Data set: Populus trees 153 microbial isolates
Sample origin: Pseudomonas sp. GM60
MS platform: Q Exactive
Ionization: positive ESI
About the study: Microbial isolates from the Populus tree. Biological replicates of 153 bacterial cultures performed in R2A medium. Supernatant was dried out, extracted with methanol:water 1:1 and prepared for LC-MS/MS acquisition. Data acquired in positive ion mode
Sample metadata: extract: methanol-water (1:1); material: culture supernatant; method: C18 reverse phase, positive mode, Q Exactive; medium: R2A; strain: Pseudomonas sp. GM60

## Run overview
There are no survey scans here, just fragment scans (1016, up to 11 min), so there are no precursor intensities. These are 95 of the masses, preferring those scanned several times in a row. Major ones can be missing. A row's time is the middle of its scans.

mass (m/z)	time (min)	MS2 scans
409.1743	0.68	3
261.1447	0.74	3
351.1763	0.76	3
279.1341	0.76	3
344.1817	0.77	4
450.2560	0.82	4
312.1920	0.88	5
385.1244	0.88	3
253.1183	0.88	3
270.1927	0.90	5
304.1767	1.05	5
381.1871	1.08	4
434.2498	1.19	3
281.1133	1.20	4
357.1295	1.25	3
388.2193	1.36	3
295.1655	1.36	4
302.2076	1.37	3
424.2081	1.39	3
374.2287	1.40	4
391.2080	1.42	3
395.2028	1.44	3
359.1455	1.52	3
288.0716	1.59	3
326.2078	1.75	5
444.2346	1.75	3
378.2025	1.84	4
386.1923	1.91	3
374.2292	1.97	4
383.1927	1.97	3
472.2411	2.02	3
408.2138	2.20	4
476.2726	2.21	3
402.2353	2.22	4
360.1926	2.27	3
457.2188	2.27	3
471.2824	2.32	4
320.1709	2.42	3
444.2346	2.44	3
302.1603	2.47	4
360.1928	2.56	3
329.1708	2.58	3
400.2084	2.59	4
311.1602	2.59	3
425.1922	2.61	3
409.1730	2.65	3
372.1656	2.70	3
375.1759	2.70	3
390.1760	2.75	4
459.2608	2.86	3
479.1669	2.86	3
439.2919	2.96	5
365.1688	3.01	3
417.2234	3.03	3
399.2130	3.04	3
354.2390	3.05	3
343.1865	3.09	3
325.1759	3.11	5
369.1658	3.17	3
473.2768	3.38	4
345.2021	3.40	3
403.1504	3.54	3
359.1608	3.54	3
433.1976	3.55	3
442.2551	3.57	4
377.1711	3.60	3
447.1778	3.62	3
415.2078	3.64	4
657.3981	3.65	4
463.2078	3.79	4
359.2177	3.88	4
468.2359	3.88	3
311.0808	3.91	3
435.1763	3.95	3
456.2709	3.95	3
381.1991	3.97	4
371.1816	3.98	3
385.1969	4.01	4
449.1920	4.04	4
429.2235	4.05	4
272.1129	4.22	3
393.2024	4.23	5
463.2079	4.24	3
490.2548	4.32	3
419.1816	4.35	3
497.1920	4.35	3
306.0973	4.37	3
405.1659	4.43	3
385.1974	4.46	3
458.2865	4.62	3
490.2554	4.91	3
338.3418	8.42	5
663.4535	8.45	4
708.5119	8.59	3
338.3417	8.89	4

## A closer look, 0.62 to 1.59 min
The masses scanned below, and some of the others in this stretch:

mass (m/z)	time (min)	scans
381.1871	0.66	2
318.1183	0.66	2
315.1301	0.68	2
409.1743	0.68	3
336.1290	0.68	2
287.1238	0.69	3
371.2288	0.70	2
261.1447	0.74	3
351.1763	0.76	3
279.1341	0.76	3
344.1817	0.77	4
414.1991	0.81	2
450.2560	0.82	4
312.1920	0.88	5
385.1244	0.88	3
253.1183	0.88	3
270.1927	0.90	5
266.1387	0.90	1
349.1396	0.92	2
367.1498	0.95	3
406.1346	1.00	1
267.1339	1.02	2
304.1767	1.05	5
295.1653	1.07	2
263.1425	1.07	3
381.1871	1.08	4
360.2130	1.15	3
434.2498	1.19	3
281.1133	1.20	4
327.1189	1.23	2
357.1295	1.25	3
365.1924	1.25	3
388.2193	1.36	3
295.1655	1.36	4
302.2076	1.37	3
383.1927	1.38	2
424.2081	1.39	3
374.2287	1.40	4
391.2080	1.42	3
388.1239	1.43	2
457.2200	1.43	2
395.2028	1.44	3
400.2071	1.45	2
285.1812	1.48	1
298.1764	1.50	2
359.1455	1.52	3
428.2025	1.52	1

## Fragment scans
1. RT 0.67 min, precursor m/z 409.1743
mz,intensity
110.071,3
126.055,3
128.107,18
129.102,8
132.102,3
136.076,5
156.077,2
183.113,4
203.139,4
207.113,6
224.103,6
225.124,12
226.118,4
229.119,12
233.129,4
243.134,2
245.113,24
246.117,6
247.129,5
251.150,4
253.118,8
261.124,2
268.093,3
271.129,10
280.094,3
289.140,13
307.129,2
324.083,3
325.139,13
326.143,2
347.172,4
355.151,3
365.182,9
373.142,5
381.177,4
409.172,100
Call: Fragments with one fitting formula: 156.077 C6H10N3O2+, 136.076 C8H10NO+, 132.102 C6H14NO2+, 128.107 C7H14NO+, 126.055 C6H8NO2+, 110.071 C5H8N3+.

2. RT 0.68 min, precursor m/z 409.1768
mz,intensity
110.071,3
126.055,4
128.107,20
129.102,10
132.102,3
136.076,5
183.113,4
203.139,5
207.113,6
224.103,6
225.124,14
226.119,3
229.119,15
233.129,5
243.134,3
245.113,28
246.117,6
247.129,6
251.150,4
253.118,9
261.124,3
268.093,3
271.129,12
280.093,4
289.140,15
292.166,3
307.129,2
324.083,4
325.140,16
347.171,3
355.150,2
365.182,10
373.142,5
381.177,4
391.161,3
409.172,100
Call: Fragments with one fitting formula: 136.076 C8H10NO+, 132.102 C6H14NO2+, 128.107 C7H14NO+, 126.055 C6H8NO2+, 110.071 C5H8N3+.

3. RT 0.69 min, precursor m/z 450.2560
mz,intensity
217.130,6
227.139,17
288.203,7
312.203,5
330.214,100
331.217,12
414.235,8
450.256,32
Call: Not annotated.

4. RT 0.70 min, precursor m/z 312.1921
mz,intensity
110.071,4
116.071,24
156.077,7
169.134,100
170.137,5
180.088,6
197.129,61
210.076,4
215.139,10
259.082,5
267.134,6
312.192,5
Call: Tentatively Pro-Val-Pro, CC(C)C(NC(=O)C1CCCN1)C(=O)N1CCCC1C(=O)O or a related isomer (C15H25N3O4, [M+H]+). Estimated probability 0.52.
Possible structures for C15H25N3O4 [M+H]+ (probability):
- Pro-Val-Pro, CC(C)C(NC(=O)C1CCCN1)C(=O)N1CCCC1C(=O)O: 42%
- Val-pro-pro, CC(C)C(N)C(=O)N1CCCC1C(=O)N1CCCC1C(=O)O: 11%
- other: 47%
Fragment ions:
- 312.192: C15H26N3O4+ (precursor)
- 267.134: C13H19N2O4+
- 215.139: C10H19N2O3+
- 210.076: C10H12NO4+
- 197.129: C10H17N2O2+
- 169.134: C9H17N2O+
- 156.077: C6H10N3O2+
- 116.071: C5H10NO2+
- 110.071: C5H8N3+

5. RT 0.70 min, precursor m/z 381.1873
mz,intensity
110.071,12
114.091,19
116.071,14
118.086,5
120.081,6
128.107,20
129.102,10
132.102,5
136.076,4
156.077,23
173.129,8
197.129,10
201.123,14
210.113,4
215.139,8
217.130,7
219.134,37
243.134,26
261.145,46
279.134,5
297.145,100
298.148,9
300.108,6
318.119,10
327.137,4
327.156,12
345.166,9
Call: Ion C15H29N2O9+, likely [M+H]+ of C15H28N2O9; structure open. Estimated probability 0.84.
Fragment ions:
- 345.166: C15H25N2O7+
- 327.156: C15H23N2O6+
- 318.119: C13H20NO8+
- 300.108: C13H18NO7+
- 297.145: C14H21N2O5+
- 279.134: C14H19N2O4+
- 261.145: C11H21N2O5+
- 243.134: C11H19N2O4+
- 219.134: C9H19N2O4+
- 215.139: C10H19N2O3+
- 201.123: C9H17N2O3+
- 197.129: C10H17N2O2+
- 173.129: C8H17N2O2+
- 136.076: C8H10NO+
- 132.102: C6H14NO2+
- 128.107: C7H14NO+
- 118.086: C5H12NO2+
- 116.071: C5H10NO2+
- 114.091: C6H12NO+

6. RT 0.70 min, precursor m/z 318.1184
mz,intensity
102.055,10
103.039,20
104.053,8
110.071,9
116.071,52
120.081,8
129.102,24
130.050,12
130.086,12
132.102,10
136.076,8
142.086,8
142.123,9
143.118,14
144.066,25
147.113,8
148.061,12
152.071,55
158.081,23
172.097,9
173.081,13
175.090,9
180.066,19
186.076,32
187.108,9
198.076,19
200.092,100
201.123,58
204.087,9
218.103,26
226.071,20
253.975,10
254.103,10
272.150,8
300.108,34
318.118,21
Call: Ion C13H20NO8+, likely [M+H]+ of C13H19NO8; structure open. Estimated probability 0.88.
Fragment ions:
- 318.118: C13H20NO8+ (precursor)
- 300.108: C13H18NO7+
- 254.103: C12H16NO5+
- 226.071: C10H12NO5+
- 218.103: C9H16NO5+
- 204.087: C8H14NO5+
- 200.092: C9H14NO4+
- 198.076: C9H12NO4+
- 186.076: C8H12NO4+
- 180.066: C9H10NO3+
- 173.081: C8H13O4+
- 172.097: C8H14NO3+
- 158.081: C7H12NO3+
- 152.071: C8H10NO2+
- 148.061: C5H10NO4+
- 144.066: C6H10NO3+
- 142.123: C8H16NO+
- 142.086: C7H12NO2+
- 136.076: C8H10NO+
- 132.102: C6H14NO2+
- 130.086: C6H12NO2+
- 130.050: C5H8NO3+
- 116.071: C5H10NO2+
- 103.039: C4H7O3+
- 102.055: C4H8NO2+

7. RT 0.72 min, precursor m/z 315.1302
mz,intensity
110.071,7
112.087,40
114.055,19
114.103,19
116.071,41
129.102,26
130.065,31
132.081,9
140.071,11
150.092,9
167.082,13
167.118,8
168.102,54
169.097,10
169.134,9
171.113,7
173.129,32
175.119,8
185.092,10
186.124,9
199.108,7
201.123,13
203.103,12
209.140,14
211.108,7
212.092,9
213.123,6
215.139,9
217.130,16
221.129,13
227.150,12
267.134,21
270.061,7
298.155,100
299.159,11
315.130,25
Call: Fragments with one fitting formula: 173.129 C8H17N2O2+, 171.113 C8H15N2O2+, 169.134 C9H17N2O+, 169.097 C8H13N2O2+, 167.118 C9H15N2O+, 167.082 C8H11N2O2+, 150.092 C9H12NO+, 140.071 C7H10NO2+, 132.081 C9H10N+, 130.065 C9H8N+, 116.071 C5H10NO2+, 114.103 C5H12N3+, 114.055 C5H8NO2+, 112.087 C5H10N3+, 110.071 C5H8N3+.

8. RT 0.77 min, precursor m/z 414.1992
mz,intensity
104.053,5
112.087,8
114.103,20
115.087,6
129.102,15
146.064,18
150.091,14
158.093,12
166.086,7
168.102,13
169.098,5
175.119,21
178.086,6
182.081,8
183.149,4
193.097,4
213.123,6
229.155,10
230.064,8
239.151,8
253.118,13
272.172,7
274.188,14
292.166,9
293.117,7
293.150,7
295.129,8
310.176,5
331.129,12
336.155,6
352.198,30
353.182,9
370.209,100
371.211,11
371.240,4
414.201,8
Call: Losses from the precursor: CO2 to 370.209. Fragments with one fitting formula: 169.098 C8H13N2O2+, 158.093 C6H12N3O2+, 150.091 C9H12NO+, 115.087 C5H11N2O+, 114.103 C5H12N3+, 112.087 C5H10N3+. Candidate ion formulas, none certain: C17H28N5O7+ 0.08.

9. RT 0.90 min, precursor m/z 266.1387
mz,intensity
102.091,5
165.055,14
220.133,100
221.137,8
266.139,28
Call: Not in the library, but it fragments like a known compound (CC(CO)NC(Cc1ccc(O)cc1)C(=O)O) offset by +26.0157 = +C2H2. 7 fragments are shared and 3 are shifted. So [M+H]+ of C14H19NO4. Reads as C2H2 more (two carbons and a double bond).
Fragment ions:
- 266.139: C14H20NO4+ (precursor)
- 220.133: C13H18NO2+
- 165.055: C9H9O3+
- 102.091: C5H12NO+

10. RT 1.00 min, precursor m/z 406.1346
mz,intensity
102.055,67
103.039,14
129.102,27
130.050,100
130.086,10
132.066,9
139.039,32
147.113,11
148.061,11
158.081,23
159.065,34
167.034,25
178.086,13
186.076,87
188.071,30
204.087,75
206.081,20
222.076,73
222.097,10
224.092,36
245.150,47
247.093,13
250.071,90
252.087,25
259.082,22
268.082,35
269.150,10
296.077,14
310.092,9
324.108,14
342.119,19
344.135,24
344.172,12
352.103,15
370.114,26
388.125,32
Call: Ion C16H24NO11+, likely [M+H]+ of C16H23NO11; structure open. Estimated probability 0.92.
Fragment ions:
- 388.125: C16H22NO10+
- 370.114: C16H20NO9+
- 352.103: C16H18NO8+
- 344.135: C15H22NO8+
- 342.119: C15H20NO8+
- 324.108: C15H18NO7+
- 310.092: C14H16NO7+
- 296.077: C13H14NO7+
- 268.082: C12H14NO6+
- 259.082: C11H15O7+
- 252.087: C12H14NO5+
- 224.092: C11H14NO4+
- 222.097: C8H16NO6+
- 222.076: C11H12NO4+
- 206.081: C11H12NO3+
- 204.087: C8H14NO5+
- 188.071: C11H10NO2+
- 186.076: C8H12NO4+
- 178.086: C10H12NO2+
- 167.034: C8H7O4+
- 159.065: C7H11O4+
- 158.081: C7H12NO3+
- 148.061: C5H10NO4+
- 139.039: C7H7O3+
- 132.066: C5H10NO3+
- 130.086: C6H12NO2+
- 130.050: C5H8NO3+
- 103.039: C4H7O3+
- 102.055: C4H8NO2+

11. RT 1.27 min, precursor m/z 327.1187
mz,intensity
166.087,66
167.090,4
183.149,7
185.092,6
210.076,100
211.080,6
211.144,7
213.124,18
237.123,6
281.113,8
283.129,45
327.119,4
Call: Ion C14H19N2O7+, likely [M+H]+ of C14H18N2O7; structure open. Estimated probability 0.93.
Fragment ions:
- 327.119: C14H19N2O7+ (precursor)
- 283.129: C13H19N2O5+
- 281.113: C13H17N2O5+
- 237.123: C12H17N2O3+
- 213.124: C10H17N2O3+
- 211.144: C11H19N2O2+
- 210.076: C10H12NO4+
- 185.092: C8H13N2O3+
- 166.087: C9H12NO2+

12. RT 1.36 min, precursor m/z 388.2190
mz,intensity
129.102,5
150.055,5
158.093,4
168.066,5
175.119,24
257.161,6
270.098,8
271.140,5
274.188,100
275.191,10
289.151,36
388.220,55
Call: Tentative composition C16H30N5O6+. Estimated probability 0.72.
Fragment ions:
- 388.220: C16H30N5O6+ (precursor)
- 289.151: C11H21N4O5+
- 274.188: C11H24N5O3+
- 271.140: C11H19N4O4+
- 270.098: C12H16NO6+
- 257.161: C11H21N4O3+
- 175.119: C6H15N4O2+
- 168.066: C8H10NO3+
- 158.093: C6H12N3O2+
- 150.055: C8H8NO2+

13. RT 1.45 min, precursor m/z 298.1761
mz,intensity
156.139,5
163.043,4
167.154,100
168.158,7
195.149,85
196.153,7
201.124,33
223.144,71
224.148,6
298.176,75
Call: Tentative composition C14H24N3O4+. Estimated probability 0.52.
Fragment ions:
- 298.176: C14H24N3O4+ (precursor)
- 223.144: C12H19N2O2+
- 201.124: C9H17N2O3+
- 195.149: C11H19N2O+
- 167.154: C10H19N2+
- 156.139: C9H18NO+

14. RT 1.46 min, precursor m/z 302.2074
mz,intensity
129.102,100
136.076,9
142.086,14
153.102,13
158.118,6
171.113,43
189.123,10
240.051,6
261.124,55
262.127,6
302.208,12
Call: Ion C14H28N3O4+, likely [M+H]+ of C14H27N3O4; structure open. Estimated probability 0.94. Likely class: Carboxylic acids and derivatives.
Possible structures for C14H27N3O4 [M+H]+ (probability):
- CC(=O)NC(CCCCN)C(=O)NC(CC(C)C)C(=O)O (in silico): 8%
- CCC(C)C(NC(=O)C(CCCCN)NC(C)=O)C(=O)O (in silico): 3%
- other: 89%
Fragment ions:
- 302.208: C14H28N3O4+ (precursor)
- 189.123: C8H17N2O3+
- 171.113: C8H15N2O2+
- 158.118: C8H16NO2+
- 153.102: C8H13N2O+
- 142.086: C7H12NO2+
- 136.076: C8H10NO+

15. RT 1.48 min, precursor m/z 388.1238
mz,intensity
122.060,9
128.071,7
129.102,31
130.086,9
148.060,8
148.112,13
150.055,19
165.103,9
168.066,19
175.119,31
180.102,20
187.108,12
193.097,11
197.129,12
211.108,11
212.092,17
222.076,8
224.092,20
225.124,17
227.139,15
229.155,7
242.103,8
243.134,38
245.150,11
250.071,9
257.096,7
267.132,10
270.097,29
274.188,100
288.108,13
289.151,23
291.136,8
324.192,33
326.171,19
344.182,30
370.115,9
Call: Tentative composition C16H22NO10+. This scan alone may not settle the call. Much of the strong signal is not assigned to this ion.

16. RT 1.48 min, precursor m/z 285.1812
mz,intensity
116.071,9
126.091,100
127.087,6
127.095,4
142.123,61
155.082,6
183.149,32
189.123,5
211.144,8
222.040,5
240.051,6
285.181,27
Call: Ion C14H25N2O4+, likely [M+H]+ of C14H24N2O4; structure open. Estimated probability 0.93.
Fragment ions:
- 285.181: C14H25N2O4+ (precursor)
- 211.144: C11H19N2O2+
- 189.123: C8H17N2O3+
- 183.149: C10H19N2O+
- 155.082: C7H11N2O2+
- 142.123: C8H16NO+
- 127.087: C6H11N2O+
- 126.091: C7H12NO+
- 116.071: C5H10NO2+

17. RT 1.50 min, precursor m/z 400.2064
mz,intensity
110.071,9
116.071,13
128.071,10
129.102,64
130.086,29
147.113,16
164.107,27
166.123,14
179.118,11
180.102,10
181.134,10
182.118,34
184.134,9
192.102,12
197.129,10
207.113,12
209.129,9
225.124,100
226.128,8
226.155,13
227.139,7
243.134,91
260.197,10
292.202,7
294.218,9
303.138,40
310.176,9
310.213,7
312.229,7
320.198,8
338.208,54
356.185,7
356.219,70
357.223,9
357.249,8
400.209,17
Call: Fragments with one fitting formula: 166.123 C10H16NO+, 164.107 C10H14NO+, 147.113 C6H15N2O2+, 130.086 C6H12NO2+, 128.071 C6H10NO2+, 116.071 C5H10NO2+, 110.071 C5H8N3+.

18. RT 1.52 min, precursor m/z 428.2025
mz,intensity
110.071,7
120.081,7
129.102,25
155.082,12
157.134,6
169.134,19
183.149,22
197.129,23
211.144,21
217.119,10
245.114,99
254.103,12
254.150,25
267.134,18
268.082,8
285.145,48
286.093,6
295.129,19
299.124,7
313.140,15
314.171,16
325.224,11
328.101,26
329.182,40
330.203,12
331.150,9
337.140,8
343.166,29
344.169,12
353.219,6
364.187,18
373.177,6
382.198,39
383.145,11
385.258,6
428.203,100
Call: Tentative composition C19H30N3O8+. Estimated probability 0.82.
Fragment ions:
- 428.203: C19H30N3O8+ (precursor)
- 383.145: C17H23N2O8+
- 382.198: C18H28N3O6+
- 364.187: C18H26N3O5+
- 337.140: C16H21N2O6+
- 331.150: C14H23N2O7+
- 330.203: C15H28N3O5+
- 329.182: C16H27NO6+•
- 314.171: C14H24N3O5+
- 313.140: C14H21N2O6+
- 299.124: C13H19N2O6+
- 295.129: C14H19N2O5+
- 286.093: C12H16NO7+
- 285.145: C13H21N2O5+
- 268.082: C12H14NO6+
- 267.134: C13H19N2O4+
- 254.150: C12H20N3O3+
- 254.103: C12H16NO5+
- 245.114: C10H17N2O5+
- 217.119: C9H17N2O4+
- 211.144: C11H19N2O2+
- 197.129: C10H17N2O2+
- 183.149: C10H19N2O+
- 169.134: C9H17N2O+
- 157.134: C8H17N2O+
- 155.082: C7H11N2O2+
- 110.071: C5H8N3+

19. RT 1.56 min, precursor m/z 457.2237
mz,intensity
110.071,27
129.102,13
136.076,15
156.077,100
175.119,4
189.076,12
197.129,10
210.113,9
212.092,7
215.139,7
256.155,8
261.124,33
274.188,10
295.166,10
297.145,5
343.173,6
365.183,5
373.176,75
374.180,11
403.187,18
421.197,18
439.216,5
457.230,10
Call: Fragments with one fitting formula: 156.077 C6H10N3O2+, 136.076 C8H10NO+, 110.071 C5H8N3+.

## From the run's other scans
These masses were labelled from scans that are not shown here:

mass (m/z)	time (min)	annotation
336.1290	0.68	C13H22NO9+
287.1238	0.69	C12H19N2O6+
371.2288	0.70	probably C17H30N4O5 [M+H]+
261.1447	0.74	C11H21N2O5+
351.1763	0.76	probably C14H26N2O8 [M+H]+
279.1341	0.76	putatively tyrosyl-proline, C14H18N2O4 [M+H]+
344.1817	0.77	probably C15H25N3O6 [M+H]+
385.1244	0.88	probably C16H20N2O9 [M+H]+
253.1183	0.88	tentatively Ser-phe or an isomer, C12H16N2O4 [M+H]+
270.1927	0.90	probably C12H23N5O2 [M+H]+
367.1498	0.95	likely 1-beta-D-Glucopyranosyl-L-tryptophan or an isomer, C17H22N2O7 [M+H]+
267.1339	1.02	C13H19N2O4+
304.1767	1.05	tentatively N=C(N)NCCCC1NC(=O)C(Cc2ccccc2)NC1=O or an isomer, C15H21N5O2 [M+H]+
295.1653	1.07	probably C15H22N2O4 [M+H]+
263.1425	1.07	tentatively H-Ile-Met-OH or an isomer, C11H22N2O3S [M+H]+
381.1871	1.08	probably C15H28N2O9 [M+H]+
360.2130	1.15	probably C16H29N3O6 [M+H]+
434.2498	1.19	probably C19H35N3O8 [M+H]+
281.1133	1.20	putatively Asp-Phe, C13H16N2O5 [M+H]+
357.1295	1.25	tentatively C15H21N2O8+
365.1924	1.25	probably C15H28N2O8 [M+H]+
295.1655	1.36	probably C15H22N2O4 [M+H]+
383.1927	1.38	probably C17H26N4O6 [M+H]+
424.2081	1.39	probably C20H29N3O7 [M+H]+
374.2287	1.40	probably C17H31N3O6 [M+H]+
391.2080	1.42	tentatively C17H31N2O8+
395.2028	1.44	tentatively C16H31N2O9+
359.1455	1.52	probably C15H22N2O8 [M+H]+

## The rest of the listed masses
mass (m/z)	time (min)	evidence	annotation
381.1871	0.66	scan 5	probably C15H28N2O9 [M+H]+
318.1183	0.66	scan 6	probably C13H19NO8 [M+H]+
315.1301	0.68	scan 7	unassigned
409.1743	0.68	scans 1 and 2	unassigned
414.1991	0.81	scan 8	unassigned
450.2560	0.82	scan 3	unassigned
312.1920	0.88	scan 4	tentatively Pro-Val-Pro or an isomer, C15H25N3O4 [M+H]+
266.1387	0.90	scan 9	probably C14H19NO4 [M+H]+
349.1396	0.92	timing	probably [M+H-H2O]+ of the molecule that gives 367.1498 (likely 1-beta-D-Glucopyranosyl-L-tryptophan or an isomer)
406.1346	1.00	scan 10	probably C16H23NO11 [M+H]+
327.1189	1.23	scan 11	probably C14H18N2O7 [M+H]+
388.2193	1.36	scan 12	tentatively C16H30N5O6+
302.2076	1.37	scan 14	probably C14H27N3O4 [M+H]+
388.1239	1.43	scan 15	tentatively C16H22NO10+ (the spectrum may be mixed)
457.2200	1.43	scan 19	unassigned
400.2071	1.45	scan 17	unassigned
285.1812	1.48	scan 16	probably C14H24N2O4 [M+H]+
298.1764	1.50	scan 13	tentatively C14H24N3O4+
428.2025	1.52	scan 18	tentatively C19H30N3O8+

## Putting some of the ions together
- At 0.95 min, 2 masses probably come from one molecule, likely 1-beta-D-Glucopyranosyl-L-tryptophan or an isomer (C17H22N2O7): 367.1498 [M+H]+ and 349.1396 [M+H-H2O]+.